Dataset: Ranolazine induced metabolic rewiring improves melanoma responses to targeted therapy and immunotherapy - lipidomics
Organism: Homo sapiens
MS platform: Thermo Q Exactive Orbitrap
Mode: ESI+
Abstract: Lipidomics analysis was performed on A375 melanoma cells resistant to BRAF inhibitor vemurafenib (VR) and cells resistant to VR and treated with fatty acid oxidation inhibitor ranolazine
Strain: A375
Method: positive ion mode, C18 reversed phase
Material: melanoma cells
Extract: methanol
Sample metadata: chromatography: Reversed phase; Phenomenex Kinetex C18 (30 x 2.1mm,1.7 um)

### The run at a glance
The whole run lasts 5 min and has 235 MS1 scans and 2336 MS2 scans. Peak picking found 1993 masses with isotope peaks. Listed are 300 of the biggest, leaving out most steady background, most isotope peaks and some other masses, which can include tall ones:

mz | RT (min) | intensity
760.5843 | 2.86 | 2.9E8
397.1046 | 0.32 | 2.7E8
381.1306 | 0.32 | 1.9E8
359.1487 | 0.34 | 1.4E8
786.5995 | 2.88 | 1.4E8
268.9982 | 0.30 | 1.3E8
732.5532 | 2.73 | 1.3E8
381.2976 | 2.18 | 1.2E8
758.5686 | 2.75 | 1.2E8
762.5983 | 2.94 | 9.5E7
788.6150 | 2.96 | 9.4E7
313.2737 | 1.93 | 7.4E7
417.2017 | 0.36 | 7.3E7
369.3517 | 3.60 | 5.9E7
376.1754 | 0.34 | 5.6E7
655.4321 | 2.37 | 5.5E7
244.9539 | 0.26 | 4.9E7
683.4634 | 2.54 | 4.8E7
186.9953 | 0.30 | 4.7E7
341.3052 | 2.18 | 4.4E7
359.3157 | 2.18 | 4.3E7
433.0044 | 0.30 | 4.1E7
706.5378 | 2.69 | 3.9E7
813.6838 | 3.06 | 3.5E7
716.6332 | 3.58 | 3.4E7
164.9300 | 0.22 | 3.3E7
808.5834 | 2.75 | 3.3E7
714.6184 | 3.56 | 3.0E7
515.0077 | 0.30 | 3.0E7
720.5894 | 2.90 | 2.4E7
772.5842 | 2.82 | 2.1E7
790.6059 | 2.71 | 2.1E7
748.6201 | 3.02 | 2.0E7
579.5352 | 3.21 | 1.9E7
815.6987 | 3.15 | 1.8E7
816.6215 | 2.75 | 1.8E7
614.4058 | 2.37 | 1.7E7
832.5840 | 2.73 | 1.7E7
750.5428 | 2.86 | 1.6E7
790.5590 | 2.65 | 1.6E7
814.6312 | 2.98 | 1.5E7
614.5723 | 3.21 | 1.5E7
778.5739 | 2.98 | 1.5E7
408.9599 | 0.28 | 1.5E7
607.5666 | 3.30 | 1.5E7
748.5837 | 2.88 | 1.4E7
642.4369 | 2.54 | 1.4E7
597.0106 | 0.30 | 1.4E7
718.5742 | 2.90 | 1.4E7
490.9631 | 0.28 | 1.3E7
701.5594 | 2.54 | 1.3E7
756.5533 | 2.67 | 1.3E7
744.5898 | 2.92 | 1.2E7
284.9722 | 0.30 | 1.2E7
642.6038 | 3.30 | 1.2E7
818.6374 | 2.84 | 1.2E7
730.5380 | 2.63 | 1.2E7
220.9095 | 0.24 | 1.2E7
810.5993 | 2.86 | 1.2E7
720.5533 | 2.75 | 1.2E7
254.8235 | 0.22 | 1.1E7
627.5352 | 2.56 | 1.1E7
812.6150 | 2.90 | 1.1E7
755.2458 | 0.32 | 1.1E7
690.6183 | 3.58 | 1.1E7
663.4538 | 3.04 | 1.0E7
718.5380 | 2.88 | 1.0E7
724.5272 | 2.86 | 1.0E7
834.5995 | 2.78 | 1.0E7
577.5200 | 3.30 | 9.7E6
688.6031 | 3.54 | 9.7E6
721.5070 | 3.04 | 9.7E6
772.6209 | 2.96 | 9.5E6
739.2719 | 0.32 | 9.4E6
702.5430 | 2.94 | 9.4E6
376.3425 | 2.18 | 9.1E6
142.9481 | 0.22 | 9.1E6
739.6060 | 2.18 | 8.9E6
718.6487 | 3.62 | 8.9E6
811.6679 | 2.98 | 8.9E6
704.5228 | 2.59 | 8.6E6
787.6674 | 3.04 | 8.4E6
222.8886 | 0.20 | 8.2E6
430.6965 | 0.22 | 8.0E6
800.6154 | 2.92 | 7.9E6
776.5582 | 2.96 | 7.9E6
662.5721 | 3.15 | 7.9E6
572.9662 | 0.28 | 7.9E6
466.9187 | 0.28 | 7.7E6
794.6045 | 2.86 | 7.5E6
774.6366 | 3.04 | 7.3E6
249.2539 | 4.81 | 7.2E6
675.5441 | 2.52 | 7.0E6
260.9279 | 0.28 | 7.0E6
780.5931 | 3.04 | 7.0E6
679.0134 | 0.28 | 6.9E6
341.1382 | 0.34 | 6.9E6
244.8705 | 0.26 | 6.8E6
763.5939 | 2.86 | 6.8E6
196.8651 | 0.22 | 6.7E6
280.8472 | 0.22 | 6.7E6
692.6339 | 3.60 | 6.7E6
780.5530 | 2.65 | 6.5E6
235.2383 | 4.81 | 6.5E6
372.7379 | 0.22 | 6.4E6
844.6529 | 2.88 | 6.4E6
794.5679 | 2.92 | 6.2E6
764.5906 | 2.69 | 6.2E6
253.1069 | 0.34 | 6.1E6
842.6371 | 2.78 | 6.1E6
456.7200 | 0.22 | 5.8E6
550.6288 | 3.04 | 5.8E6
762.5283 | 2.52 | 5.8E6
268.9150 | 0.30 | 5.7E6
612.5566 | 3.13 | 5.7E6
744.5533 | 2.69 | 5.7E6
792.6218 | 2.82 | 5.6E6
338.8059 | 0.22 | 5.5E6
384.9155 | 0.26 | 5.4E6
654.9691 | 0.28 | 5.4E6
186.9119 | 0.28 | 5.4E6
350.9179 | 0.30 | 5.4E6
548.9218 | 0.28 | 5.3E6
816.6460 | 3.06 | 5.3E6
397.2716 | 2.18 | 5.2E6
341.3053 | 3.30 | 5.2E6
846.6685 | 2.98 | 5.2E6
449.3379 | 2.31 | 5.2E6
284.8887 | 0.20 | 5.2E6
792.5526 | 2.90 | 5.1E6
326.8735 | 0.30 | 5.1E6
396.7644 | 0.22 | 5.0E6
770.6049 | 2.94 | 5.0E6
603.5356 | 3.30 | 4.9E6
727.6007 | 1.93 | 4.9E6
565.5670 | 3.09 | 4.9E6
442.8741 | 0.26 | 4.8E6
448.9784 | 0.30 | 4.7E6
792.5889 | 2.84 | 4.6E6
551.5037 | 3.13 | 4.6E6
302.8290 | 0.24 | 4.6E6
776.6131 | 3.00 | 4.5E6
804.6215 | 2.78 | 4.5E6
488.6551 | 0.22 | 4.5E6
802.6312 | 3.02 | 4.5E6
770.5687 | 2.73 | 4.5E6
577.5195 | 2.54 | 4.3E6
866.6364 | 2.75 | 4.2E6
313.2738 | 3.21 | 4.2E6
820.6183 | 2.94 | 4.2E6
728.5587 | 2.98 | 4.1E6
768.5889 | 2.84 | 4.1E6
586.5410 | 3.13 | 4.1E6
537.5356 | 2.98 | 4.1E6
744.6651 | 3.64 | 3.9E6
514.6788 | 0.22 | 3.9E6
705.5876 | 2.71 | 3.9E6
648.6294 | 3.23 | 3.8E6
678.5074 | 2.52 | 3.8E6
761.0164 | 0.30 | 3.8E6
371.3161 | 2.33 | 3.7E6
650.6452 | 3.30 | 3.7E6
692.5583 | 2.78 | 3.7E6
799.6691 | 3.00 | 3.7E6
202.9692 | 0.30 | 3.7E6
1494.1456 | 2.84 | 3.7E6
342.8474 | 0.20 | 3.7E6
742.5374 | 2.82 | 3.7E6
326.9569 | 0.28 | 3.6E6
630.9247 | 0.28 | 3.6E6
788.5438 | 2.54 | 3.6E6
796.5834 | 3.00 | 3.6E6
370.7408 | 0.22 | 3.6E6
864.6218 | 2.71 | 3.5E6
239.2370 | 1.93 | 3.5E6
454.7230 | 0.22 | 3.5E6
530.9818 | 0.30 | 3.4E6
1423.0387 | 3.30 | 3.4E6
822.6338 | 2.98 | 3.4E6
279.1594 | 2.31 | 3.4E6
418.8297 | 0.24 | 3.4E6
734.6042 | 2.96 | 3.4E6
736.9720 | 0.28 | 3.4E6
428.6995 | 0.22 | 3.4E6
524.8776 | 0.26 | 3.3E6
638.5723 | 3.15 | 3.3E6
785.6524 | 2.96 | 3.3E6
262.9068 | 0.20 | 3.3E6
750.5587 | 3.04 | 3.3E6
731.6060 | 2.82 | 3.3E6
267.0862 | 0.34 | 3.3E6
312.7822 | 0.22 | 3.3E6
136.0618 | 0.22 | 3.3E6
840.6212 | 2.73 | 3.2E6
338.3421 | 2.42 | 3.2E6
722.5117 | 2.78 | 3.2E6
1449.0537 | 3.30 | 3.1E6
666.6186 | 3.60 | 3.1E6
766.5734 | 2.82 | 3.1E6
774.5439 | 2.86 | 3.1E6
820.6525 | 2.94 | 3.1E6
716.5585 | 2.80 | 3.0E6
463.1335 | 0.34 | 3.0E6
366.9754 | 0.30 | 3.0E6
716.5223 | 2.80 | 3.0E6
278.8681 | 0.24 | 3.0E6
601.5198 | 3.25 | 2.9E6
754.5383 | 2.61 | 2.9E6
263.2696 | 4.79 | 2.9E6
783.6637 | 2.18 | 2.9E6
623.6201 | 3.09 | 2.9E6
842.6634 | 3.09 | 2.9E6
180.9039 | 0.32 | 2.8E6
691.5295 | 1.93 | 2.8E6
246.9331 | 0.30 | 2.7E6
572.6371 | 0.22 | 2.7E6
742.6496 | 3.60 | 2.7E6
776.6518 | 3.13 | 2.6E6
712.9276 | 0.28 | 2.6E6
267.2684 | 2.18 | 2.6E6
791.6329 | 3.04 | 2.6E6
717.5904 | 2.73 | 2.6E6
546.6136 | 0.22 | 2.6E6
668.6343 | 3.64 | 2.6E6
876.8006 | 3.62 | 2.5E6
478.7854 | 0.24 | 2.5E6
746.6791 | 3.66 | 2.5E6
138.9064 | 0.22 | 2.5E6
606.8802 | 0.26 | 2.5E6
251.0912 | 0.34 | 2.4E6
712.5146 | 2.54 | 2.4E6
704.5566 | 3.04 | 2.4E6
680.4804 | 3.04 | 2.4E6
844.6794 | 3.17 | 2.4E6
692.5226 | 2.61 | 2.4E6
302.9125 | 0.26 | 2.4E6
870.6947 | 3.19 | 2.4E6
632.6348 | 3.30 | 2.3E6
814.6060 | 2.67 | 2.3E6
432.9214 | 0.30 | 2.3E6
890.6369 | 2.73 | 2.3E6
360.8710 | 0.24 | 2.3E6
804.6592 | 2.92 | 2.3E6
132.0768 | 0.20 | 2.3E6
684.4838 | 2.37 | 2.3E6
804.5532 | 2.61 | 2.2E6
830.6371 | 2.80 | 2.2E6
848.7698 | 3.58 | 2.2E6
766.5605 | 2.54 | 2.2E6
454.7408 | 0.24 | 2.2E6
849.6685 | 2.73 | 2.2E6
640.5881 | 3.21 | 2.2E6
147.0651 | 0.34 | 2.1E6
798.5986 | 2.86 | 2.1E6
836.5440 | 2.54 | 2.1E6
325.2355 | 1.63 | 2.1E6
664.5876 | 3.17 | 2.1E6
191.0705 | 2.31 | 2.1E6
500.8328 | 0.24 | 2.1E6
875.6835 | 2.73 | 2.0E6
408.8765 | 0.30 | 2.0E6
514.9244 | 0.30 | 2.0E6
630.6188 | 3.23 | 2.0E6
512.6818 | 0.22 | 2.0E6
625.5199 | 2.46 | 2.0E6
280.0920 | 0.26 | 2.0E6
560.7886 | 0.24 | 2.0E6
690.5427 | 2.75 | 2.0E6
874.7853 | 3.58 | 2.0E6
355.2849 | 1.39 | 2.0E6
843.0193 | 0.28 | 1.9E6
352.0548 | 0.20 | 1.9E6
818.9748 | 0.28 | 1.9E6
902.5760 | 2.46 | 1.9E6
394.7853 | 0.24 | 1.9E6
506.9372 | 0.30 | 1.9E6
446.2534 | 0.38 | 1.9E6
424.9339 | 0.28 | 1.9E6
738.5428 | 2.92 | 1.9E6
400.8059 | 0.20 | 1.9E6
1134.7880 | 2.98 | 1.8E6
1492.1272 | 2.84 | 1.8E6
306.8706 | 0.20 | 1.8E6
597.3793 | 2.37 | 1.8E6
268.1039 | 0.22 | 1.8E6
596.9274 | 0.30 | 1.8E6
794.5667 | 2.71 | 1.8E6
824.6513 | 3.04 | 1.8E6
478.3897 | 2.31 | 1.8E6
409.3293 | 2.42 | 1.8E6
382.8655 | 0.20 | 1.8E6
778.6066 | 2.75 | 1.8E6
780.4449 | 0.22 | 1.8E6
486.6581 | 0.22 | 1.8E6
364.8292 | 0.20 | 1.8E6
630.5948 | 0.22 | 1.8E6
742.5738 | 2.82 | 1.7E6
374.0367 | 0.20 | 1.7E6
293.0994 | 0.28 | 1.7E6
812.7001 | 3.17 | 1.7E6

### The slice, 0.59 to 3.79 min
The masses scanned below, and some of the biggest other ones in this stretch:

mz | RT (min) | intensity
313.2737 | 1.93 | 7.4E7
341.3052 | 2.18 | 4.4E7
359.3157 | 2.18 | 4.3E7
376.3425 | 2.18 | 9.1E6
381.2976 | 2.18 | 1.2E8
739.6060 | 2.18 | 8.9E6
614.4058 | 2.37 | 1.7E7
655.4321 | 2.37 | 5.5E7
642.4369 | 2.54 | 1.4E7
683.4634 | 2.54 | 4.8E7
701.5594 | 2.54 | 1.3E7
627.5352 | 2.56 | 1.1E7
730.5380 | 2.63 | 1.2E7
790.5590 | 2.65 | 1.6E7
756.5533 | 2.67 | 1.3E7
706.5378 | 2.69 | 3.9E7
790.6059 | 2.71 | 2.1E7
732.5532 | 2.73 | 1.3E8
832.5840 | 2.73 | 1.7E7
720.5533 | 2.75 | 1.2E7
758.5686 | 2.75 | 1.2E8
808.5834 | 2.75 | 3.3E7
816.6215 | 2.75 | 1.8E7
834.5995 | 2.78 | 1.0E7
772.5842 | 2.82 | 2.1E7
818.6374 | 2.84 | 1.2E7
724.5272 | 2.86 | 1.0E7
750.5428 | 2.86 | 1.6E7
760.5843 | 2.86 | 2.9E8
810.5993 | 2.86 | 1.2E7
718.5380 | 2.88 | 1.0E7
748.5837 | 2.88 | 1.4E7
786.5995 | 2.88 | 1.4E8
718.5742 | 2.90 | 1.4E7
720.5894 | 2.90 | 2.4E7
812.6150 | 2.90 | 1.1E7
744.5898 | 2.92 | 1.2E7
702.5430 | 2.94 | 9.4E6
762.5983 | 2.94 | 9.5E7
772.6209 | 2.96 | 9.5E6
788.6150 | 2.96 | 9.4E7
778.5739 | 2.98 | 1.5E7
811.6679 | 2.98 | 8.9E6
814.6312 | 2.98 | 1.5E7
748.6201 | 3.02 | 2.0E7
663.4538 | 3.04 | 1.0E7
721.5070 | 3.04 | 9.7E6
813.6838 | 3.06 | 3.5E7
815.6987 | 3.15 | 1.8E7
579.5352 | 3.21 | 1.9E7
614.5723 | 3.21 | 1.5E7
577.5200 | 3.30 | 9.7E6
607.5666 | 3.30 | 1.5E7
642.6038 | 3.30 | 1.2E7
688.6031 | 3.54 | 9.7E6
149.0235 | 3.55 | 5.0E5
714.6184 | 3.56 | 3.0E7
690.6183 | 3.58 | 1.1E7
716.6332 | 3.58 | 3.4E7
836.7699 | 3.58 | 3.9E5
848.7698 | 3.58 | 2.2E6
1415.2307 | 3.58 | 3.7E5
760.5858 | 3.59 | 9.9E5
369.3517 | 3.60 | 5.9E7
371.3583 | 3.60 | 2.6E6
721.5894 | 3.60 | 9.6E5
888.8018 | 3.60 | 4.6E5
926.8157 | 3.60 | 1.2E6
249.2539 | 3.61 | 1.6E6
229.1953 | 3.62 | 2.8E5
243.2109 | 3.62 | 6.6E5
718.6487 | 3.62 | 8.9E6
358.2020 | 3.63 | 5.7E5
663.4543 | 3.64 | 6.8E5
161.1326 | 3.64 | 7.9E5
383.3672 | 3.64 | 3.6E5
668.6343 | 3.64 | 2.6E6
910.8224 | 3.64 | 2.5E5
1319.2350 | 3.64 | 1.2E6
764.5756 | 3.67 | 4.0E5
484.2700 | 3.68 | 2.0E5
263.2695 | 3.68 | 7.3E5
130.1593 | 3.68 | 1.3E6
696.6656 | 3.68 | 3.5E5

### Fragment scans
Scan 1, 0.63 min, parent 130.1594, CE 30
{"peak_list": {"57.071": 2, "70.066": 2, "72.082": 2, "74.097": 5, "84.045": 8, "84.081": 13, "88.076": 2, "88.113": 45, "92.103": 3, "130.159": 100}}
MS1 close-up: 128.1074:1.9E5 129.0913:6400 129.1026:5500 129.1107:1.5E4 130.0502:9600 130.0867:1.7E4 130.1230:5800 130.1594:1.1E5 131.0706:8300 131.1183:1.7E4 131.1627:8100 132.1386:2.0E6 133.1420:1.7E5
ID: Composition C8H20N+; not identified further. Likely class: Organonitrogen compounds.
Fragment ions: 72.082 C4H10N+ (C4H10 lost) | 74.097 C4H12N+ (C4H8 lost) | 88.113 C5H14N+ (C3H6 lost) | 130.159 C8H20N+ precursor

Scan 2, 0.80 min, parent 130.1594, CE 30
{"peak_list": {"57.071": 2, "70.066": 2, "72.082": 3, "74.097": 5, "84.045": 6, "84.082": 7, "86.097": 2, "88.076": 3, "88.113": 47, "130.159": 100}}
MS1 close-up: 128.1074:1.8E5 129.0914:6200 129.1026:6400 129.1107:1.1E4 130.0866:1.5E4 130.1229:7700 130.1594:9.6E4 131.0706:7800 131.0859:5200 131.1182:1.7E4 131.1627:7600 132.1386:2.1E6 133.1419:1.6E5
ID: Composition C8H20N+; not identified further.
Fragment ions: 72.082 C4H10N+ (C4H10 lost) | 74.097 C4H12N+ (C4H8 lost) | 86.097 C5H12N+ (C3H8 lost) | 88.113 C5H14N+ (C3H6 lost) | 130.159 C8H20N+ precursor

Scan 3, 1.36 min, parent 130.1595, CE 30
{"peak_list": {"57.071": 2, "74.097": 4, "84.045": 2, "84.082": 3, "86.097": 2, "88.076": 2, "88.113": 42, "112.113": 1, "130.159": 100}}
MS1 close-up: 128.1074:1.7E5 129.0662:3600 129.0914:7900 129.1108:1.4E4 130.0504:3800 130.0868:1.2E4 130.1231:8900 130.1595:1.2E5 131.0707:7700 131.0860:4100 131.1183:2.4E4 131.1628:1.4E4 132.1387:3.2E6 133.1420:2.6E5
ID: Composition C8H20N+; not identified further. Likely class: Organonitrogen compounds.
Fragment ions: 57.071 C4H9+ (C4H11N lost) | 74.097 C4H12N+ (C4H8 lost) | 86.097 C5H12N+ (C3H8 lost) | 88.113 C5H14N+ (C3H6 lost) | 130.159 C8H20N+ precursor

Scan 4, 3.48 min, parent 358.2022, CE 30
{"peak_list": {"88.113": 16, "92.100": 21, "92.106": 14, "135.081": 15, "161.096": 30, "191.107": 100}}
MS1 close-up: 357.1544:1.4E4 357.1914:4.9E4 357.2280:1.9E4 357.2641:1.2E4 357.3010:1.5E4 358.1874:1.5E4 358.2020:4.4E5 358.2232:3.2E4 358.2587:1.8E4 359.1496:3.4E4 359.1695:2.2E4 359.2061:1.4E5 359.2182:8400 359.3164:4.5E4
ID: [M+NH4]+ of C21H24O4: Bisphenol A diglycidyl ether, CC(C)(c1ccc(OCC2CO2)cc1)c1ccc(OCC2CO2)cc1. Likely class: Benzene and substituted derivatives.
Fragment ions: 135.081 C9H11O+ | 161.096 C11H13O+ (C10H15NO3 lost) | 191.107 C12H15O2+ (*C(C)(C)c1ccc(OCC2CO2)cc1)
Chance of each structure for C21H24O4 [M+NH4]+: Bisphenol A diglycidyl ether, CC(C)(c1ccc(OCC2CO2)cc1)c1ccc(OCC2CO2)cc1: 0.94 | not listed: 0.06

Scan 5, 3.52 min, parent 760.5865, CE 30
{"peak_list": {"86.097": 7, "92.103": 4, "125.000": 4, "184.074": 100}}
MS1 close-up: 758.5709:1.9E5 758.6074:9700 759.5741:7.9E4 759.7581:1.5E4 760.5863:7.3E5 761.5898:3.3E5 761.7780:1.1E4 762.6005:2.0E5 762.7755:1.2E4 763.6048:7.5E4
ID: Fragments are those of a phosphatidylcholine. Mass fits PC 34:1, C42H82NO8P, as [M+H]+.
Fragment ions: 86.097 C5H12N+ | 184.074 C5H15NO4P+

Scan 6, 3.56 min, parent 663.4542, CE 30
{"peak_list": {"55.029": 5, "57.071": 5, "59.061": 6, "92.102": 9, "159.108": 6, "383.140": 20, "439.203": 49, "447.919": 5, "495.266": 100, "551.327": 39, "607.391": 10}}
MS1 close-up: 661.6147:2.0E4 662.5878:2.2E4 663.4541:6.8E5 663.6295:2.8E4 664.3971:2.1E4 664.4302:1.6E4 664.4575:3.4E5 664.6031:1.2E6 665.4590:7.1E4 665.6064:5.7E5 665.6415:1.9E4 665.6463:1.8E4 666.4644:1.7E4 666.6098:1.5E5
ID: Composition C42H64O4P+; not identified further. A better scan would help confirm this.

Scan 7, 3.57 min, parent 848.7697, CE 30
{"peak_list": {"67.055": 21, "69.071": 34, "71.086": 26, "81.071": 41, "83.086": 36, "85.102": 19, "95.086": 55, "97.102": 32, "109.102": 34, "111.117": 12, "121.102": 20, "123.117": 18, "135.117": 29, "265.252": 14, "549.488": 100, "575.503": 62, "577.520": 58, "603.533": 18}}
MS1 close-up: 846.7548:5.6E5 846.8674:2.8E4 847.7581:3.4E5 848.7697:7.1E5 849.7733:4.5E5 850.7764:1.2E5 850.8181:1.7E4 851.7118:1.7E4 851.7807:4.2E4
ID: Composition C53H102NO6+; not identified further. Likely class: Glycerolipids.
Fragment ions: 67.055 C5H7+ | 69.071 C5H9+ | 71.086 C5H11+ | 81.071 C6H9+ | 83.086 C6H11+ | 85.102 C6H13+ | 95.086 C7H11+ | 97.102 C7H13+ | 109.102 C8H13+ | 111.117 C8H15+ | 121.102 C9H13+ | 123.117 C9H15+ | 135.117 C10H15+ | 577.520 C37H69O4+

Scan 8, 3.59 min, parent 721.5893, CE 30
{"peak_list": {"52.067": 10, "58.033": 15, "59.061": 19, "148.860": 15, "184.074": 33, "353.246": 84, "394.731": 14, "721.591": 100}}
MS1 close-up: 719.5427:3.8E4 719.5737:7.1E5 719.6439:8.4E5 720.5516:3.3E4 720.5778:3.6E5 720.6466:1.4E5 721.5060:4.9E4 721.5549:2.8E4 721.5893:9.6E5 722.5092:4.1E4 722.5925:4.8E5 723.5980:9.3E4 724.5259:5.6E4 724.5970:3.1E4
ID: By mass alone: 59.061 C2H7N2+.

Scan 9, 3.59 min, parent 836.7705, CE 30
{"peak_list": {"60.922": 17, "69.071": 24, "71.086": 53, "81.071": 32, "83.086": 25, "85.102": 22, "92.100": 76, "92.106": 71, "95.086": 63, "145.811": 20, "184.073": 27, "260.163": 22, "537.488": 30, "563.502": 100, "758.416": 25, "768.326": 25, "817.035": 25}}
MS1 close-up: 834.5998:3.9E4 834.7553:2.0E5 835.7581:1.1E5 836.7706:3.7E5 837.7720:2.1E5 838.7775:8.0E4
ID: Composition C52H102NO6+; not identified further.

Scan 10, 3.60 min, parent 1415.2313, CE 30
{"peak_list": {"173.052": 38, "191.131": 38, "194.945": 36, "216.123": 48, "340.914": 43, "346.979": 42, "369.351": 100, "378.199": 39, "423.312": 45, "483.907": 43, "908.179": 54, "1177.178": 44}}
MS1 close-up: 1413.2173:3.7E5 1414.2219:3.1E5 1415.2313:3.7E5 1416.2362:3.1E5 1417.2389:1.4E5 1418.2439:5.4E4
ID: Tentative composition C98H160NO4+. Another ion of the same compound would help confirm this.

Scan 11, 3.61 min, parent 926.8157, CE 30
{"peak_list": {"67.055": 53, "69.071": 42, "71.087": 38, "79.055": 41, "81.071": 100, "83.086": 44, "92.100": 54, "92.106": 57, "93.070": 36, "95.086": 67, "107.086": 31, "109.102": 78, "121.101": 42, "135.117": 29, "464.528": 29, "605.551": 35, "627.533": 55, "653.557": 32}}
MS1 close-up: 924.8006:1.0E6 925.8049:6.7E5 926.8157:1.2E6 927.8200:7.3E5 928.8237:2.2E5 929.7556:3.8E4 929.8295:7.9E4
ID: Tentative composition C59H108NO6+.
Fragment ions: 67.055 C5H7+ | 69.071 C5H9+ | 71.087 C5H11+ | 79.055 C6H7+ | 81.071 C6H9+ | 83.086 C6H11+ | 93.070 C7H9+ | 95.086 C7H11+ | 107.086 C8H11+ | 109.102 C8H13+ | 121.101 C9H13+ | 135.117 C10H15+ | 653.557 C43H73O4+

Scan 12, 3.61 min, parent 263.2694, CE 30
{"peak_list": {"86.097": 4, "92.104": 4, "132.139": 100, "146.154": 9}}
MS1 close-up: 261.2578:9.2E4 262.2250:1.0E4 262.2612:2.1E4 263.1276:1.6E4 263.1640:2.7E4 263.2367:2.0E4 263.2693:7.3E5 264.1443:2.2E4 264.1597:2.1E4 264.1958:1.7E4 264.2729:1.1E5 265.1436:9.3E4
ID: Possibly a dimer of the ion at 132.139. By mass alone: 146.154 C8H20NO+, 132.139 C7H18NO+.

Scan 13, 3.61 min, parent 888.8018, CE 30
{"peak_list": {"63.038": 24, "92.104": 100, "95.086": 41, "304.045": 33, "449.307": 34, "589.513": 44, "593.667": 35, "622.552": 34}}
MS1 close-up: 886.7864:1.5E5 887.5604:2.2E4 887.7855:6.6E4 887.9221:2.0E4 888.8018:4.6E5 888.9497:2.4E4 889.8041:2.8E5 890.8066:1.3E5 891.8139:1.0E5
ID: Tentative composition C56H106NO6+. Much of the strong signal is not assigned to this ion.

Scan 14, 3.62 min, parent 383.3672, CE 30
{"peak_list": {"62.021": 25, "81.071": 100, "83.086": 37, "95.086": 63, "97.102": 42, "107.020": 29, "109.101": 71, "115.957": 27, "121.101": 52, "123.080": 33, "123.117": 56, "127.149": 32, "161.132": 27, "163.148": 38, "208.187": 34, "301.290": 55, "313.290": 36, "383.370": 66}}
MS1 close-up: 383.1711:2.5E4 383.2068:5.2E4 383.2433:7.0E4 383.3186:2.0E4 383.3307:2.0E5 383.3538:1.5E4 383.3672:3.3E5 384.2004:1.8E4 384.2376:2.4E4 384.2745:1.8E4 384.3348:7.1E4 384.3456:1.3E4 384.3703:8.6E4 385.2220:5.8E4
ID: Tentative composition C28H47+. The spectrum may be mixed.
Fragment ions: 81.071 C6H9+ | 83.086 C6H11+ | 95.086 C7H11+ | 97.102 C7H13+ | 109.101 C8H13+ | 121.101 C9H13+ | 123.117 C9H15+ | 127.149 C9H19+ | 163.148 C12H19+ | 301.290 C22H37+ (C6H10 lost) | 313.290 C23H37+ (C5H10 lost) | 383.370 C28H47+ precursor

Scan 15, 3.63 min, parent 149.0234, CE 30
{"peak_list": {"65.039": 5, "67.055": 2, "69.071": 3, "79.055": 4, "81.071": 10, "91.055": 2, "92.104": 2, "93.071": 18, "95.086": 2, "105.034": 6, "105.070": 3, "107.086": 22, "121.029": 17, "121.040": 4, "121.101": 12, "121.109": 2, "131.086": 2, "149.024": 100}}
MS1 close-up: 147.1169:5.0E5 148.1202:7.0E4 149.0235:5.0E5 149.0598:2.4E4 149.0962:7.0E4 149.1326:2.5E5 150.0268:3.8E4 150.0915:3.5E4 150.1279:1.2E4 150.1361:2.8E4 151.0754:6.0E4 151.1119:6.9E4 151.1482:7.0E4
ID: Composition C8H5O3+; not identified further.

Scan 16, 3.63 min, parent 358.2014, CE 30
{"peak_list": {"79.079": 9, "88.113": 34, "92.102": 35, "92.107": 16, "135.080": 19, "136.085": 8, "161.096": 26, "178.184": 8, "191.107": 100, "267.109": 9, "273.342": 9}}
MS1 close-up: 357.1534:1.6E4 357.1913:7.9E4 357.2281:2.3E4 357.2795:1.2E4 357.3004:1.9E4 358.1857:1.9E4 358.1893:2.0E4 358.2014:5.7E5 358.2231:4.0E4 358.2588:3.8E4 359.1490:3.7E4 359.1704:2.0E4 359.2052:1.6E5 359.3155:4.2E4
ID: Composition C21H28NO4+; not identified further. Another ion of the same compound would help confirm this.
Fragment ions: 88.113 C5H14N+ | 135.080 C9H11O+ | 191.107 C12H15O2+ (C9H13NO2 lost)

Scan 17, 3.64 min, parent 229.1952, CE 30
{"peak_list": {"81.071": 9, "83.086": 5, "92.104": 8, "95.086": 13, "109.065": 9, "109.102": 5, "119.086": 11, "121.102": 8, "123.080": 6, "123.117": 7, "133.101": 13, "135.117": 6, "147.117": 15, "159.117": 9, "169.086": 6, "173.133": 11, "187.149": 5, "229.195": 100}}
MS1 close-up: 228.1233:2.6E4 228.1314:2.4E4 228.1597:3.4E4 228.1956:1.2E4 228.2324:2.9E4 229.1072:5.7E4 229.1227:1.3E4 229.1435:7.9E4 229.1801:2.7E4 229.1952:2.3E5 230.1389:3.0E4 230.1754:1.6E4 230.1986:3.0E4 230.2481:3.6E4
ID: Tentative composition C17H25+.
Fragment ions: 81.071 C6H9+ (C11H16 lost) | 83.086 C6H11+ (C11H14 lost) | 95.086 C7H11+ (C10H14 lost) | 109.102 C8H13+ (C9H12 lost) | 119.086 C9H11+ (C8H14 lost) | 121.102 C9H13+ (C8H12 lost) | 123.117 C9H15+ (C8H10 lost) | 133.101 C10H13+ (C7H12 lost) | 135.117 C10H15+ (C7H10 lost) | 147.117 C11H15+ (C6H10 lost) | 173.133 C13H17+ (C4H8 lost) | 187.149 C14H19+ (C3H6 lost) | 229.195 C17H25+ precursor

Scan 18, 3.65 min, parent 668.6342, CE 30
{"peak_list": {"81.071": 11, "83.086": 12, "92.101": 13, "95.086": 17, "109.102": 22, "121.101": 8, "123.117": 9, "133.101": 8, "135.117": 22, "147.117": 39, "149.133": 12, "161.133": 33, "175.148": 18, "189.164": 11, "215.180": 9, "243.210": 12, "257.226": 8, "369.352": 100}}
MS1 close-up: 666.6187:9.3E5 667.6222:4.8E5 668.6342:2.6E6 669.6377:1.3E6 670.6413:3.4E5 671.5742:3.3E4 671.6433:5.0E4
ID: Lipid: CE 18:1 (C45H78O2, [M+NH4]+).
Fragment ions: 81.071 C6H9+ | 83.086 C6H11+ | 95.086 C7H11+ | 109.102 C8H13+ | 121.101 C9H13+ | 123.117 C9H15+ | 133.101 C10H13+ | 135.117 C10H15+ | 147.117 C11H15+ | 149.133 C11H17+ | 161.133 C12H17+ | 189.164 C14H21+

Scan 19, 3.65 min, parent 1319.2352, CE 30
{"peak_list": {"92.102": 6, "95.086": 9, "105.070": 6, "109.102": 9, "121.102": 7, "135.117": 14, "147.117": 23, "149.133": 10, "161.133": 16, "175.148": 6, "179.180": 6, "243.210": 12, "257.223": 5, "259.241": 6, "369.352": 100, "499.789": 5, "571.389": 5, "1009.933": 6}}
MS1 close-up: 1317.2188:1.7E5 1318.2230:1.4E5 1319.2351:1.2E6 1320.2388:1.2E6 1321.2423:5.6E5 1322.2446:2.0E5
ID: Comes out with scan 18, and together they fit one molecule, C45H78O2, as [M+NH4]+ there and [2M+NH4]+ here. The ion is then C90H160NO4+.

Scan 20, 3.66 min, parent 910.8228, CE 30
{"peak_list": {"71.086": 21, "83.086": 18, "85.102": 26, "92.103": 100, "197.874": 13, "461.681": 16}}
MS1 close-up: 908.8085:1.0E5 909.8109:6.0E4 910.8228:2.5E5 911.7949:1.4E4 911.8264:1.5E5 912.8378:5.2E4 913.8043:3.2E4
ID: Tentative composition C59H108NO5+. Another ion of the same compound would help confirm this. Much of the strong signal is not assigned to this ion.

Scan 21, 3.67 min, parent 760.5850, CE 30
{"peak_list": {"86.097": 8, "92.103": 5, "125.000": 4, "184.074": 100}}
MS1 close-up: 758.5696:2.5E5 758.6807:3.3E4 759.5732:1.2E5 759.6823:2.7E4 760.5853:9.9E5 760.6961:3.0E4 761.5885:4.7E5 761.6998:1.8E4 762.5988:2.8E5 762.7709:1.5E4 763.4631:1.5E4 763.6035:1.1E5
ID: [M+H]+ of PC 34:1, C42H82NO8P (rule-based lipid annotation). Only the total of carbons and double bonds is known.
Fragment ions: 86.097 C5H12N+ | 184.074 C5H15NO4P+

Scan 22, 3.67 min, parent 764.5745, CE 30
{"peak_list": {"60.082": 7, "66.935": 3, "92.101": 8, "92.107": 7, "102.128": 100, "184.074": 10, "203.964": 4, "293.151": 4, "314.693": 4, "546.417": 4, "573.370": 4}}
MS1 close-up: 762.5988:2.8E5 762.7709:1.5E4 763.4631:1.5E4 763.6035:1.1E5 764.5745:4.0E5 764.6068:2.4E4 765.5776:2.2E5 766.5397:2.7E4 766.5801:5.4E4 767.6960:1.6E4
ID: By mass alone: 102.128 C6H16N+, 60.082 C3H10N+.

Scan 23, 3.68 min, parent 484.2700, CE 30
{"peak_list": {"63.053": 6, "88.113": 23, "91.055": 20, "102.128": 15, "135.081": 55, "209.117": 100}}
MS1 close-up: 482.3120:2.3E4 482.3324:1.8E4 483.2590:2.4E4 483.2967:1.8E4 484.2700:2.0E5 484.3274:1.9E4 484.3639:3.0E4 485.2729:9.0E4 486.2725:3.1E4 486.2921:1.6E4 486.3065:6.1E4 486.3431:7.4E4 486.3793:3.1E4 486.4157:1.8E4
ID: Tentative composition C28H38NO6+. Another ion of the same compound would help confirm this.
Fragment ions: 88.113 C5H14N+ | 91.055 C7H7+ | 102.128 C6H16N+ | 135.081 C9H11O+ | 209.117 C12H17O3+

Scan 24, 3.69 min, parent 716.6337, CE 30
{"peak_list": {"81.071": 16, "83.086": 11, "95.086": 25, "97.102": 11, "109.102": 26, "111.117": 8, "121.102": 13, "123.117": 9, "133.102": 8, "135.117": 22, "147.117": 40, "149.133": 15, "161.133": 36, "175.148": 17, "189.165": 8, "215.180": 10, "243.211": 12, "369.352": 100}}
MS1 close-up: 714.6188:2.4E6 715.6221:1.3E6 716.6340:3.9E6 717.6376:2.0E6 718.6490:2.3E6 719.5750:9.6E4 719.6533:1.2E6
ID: Level 3: CE 22:5 | C49H78O2 | [M+NH4]+.
Fragment ions: 81.071 C6H9+ | 83.086 C6H11+ | 95.086 C7H11+ | 97.102 C7H13+ | 109.102 C8H13+ | 111.117 C8H15+ | 121.102 C9H13+ | 123.117 C9H15+ | 133.102 C10H13+ | 135.117 C10H15+ | 147.117 C11H15+ | 149.133 C11H17+ | 161.133 C12H17+ | 175.148 C13H19+ | 189.165 C14H21+ | 215.180 C16H23+ | 243.211 C18H27+

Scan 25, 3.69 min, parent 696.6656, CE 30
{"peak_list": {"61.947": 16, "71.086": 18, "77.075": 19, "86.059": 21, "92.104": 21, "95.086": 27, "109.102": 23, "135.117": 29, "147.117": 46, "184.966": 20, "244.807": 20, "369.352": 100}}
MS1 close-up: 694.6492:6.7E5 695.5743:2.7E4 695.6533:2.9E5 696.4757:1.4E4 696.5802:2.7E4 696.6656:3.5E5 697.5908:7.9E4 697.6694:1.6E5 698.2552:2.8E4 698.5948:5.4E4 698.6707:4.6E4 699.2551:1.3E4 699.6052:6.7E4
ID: Tentative composition C47H86NO2+.

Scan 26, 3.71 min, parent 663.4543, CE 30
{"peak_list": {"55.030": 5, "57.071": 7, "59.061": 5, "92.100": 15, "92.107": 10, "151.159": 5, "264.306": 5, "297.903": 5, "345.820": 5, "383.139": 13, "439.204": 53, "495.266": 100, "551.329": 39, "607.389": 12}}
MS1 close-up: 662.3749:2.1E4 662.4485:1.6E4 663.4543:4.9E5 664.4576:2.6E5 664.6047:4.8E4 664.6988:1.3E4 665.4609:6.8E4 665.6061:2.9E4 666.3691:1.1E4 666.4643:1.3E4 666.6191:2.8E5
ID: Composition C42H64O4P+; not identified further. A better scan would help confirm this.

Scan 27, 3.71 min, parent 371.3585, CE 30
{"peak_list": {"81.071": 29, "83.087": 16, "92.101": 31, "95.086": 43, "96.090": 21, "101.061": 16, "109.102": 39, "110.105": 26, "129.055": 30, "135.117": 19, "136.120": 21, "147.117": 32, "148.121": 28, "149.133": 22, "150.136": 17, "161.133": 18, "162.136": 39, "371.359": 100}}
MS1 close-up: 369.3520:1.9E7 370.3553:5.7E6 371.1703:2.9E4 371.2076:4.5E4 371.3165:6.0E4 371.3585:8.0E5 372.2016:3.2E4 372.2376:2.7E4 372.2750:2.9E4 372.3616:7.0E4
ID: Tentative composition C27H45+. The selected precursor is its M+2 isotope peak.

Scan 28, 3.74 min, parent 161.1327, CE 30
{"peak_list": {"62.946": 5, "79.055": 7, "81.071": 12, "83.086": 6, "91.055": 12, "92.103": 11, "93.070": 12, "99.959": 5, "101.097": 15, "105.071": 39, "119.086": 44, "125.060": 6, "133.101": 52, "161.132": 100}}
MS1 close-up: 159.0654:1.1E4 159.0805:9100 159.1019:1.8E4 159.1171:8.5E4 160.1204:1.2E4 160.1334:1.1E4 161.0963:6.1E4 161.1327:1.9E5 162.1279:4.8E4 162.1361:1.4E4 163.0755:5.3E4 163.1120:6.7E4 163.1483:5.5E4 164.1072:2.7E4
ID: Composition C12H17+; not identified further.
Fragment ions: 79.055 C6H7+ (C6H10 lost) | 81.071 C6H9+ (C6H8 lost) | 83.086 C6H11+ (C6H6 lost) | 91.055 C7H7+ (C5H10 lost) | 93.070 C7H9+ (C5H8 lost) | 105.071 C8H9+ (C4H8 lost) | 119.086 C9H11+ (C3H6 lost) | 133.101 C10H13+ (C2H4 lost) | 161.132 C12H17+ precursor

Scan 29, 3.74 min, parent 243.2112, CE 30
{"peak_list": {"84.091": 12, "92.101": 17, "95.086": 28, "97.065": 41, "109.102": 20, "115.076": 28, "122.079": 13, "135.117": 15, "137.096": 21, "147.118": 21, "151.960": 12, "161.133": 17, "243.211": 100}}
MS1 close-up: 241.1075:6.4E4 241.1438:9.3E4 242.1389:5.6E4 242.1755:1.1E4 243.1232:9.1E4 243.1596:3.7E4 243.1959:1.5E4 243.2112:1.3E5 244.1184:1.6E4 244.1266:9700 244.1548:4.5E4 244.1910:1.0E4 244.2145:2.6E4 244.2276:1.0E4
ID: Composition C18H27+; not identified further. A better scan would help confirm this. The spectrum may be mixed.

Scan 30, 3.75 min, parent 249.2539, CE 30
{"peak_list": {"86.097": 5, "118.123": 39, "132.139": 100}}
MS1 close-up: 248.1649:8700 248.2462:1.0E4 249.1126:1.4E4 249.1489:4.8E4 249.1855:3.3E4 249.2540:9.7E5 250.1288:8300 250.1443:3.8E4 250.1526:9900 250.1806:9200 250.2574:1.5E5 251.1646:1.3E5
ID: By mass alone: 132.139 C7H18NO+, 118.123 C6H16NO+.

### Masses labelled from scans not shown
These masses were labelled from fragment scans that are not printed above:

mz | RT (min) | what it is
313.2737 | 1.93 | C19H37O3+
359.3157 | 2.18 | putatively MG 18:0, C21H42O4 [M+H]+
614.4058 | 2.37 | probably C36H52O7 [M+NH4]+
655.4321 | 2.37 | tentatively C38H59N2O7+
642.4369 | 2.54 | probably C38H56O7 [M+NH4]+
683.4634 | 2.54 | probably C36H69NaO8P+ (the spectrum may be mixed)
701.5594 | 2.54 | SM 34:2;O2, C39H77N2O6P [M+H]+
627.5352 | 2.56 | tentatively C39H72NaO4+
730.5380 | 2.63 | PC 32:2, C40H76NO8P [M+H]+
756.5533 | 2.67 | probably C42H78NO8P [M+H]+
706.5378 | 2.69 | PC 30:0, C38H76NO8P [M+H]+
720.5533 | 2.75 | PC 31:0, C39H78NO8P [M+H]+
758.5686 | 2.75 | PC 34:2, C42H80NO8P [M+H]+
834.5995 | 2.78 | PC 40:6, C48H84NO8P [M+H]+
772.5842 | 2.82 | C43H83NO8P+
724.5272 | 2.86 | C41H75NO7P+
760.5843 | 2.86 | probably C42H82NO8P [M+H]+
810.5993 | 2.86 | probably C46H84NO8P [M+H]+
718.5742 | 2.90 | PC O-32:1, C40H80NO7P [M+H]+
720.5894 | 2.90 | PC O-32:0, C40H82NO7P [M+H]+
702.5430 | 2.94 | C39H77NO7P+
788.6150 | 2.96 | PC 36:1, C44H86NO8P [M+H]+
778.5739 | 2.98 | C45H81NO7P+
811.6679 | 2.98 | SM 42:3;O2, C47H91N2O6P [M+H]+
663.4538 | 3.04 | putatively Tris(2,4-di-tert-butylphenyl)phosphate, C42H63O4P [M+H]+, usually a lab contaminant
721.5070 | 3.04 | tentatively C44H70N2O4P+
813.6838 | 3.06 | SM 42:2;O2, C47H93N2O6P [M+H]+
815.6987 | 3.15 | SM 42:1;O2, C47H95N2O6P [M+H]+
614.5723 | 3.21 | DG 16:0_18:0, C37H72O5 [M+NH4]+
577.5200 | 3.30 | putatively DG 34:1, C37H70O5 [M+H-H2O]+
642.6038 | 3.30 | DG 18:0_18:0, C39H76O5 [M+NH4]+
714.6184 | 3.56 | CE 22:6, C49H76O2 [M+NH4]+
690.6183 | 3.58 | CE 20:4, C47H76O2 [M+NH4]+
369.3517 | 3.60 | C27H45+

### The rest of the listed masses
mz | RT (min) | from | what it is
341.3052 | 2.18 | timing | probably [M+H-H2O]+ of the molecule that gives 359.3157 (putatively MG 18:0)
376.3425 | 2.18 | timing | probably [M+NH4]+ of the molecule that gives 359.3157 (putatively MG 18:0)
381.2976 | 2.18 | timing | probably [M+Na]+ of the molecule that gives 359.3157 (putatively MG 18:0)
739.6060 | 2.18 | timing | probably [2M+Na]+ of the molecule that gives 359.3157 (putatively MG 18:0)
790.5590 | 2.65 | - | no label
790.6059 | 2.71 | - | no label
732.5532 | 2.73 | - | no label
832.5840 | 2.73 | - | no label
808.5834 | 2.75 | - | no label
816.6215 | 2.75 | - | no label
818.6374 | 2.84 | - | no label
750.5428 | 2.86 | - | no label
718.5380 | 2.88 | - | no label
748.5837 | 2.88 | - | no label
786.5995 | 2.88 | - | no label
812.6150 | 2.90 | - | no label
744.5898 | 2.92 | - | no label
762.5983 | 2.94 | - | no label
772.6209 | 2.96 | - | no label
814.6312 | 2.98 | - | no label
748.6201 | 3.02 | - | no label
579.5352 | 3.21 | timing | probably [M+H-H2O]+ of the molecule that gives 614.5723 (DG 16:0_18:0)
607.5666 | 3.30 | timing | probably [M+H-H2O]+ of the molecule that gives 642.6038 (DG 18:0_18:0)
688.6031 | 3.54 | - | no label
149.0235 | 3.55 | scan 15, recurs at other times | probably C8H5O3+ (perhaps background, or a peak's tail)
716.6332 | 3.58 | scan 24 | CE 22:5, C49H78O2 [M+NH4]+
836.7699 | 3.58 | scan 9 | probably C52H102NO6+
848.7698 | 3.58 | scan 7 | C53H102NO6+
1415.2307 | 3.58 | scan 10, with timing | probably [2M+NH4]+ of the molecule that gives 716.6332 (CE 22:5)
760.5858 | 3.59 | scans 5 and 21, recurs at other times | PC 34:1, C42H82NO8P [M+H]+ (perhaps background, or a peak's tail)
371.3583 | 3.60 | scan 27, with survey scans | probably an isotope peak of 369.3517
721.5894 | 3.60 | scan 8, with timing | probably [M+Na]+ of the molecule that gives 716.6332 (CE 22:5)
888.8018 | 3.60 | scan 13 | tentatively C56H106NO6+ (the spectrum may be mixed)
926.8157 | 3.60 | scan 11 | tentatively C59H108NO6+
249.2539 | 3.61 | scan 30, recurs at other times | no label (perhaps background, or a peak's tail)
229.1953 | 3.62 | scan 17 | tentatively C17H25+
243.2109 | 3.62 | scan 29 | probably C18H27+ (the spectrum may be mixed)
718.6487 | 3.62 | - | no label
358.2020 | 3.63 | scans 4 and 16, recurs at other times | Bisphenol A diglycidyl ether, C21H24O4 [M+NH4]+, usually a lab contaminant (perhaps background, or a peak's tail)
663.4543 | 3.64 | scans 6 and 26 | probably C42H64O4P+
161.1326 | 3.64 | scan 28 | C12H17+
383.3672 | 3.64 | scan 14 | tentatively C28H47+ (the spectrum may be mixed)
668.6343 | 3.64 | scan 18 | CE 18:1, C45H78O2 [M+NH4]+
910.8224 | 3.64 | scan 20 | tentatively C59H108NO5+ (the spectrum may be mixed)
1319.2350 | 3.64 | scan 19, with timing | probably [2M+NH4]+ of the molecule that gives 668.6343 (CE 18:1)
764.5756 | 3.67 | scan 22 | no label
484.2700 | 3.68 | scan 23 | tentatively C28H38NO6+
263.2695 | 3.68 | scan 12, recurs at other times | no label (perhaps background, or a peak's tail)
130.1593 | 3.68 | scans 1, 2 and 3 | C8H20N+
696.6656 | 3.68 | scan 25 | tentatively C47H86NO2+

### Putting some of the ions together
- At 2.18 min, 5 masses probably come from one molecule, putatively MG 18:0 (C21H42O4): 359.3157 [M+H]+, 381.2976 [M+Na]+, 376.3425 [M+NH4]+, 341.3052 [M+H-H2O]+ and 739.6060 [2M+Na]+.
- At 3.21 min, 2 masses probably come from one molecule, DG 16:0_18:0 (C37H72O5): 614.5723 [M+NH4]+ and 579.5352 [M+H-H2O]+.
- At 3.30 min, 2 masses probably come from one molecule, DG 18:0_18:0 (C39H76O5): 642.6038 [M+NH4]+ and 607.5666 [M+H-H2O]+.
- At 3.58 min, 3 masses probably come from one molecule, CE 22:5 (C49H78O2): 716.6332 [M+NH4]+, 721.5894 [M+Na]+ and 1415.2307 [2M+NH4]+.
- At 3.64 min, 2 masses probably come from one molecule, CE 18:1 (C45H78O2): 668.6343 [M+NH4]+ and 1319.2350 [2M+NH4]+.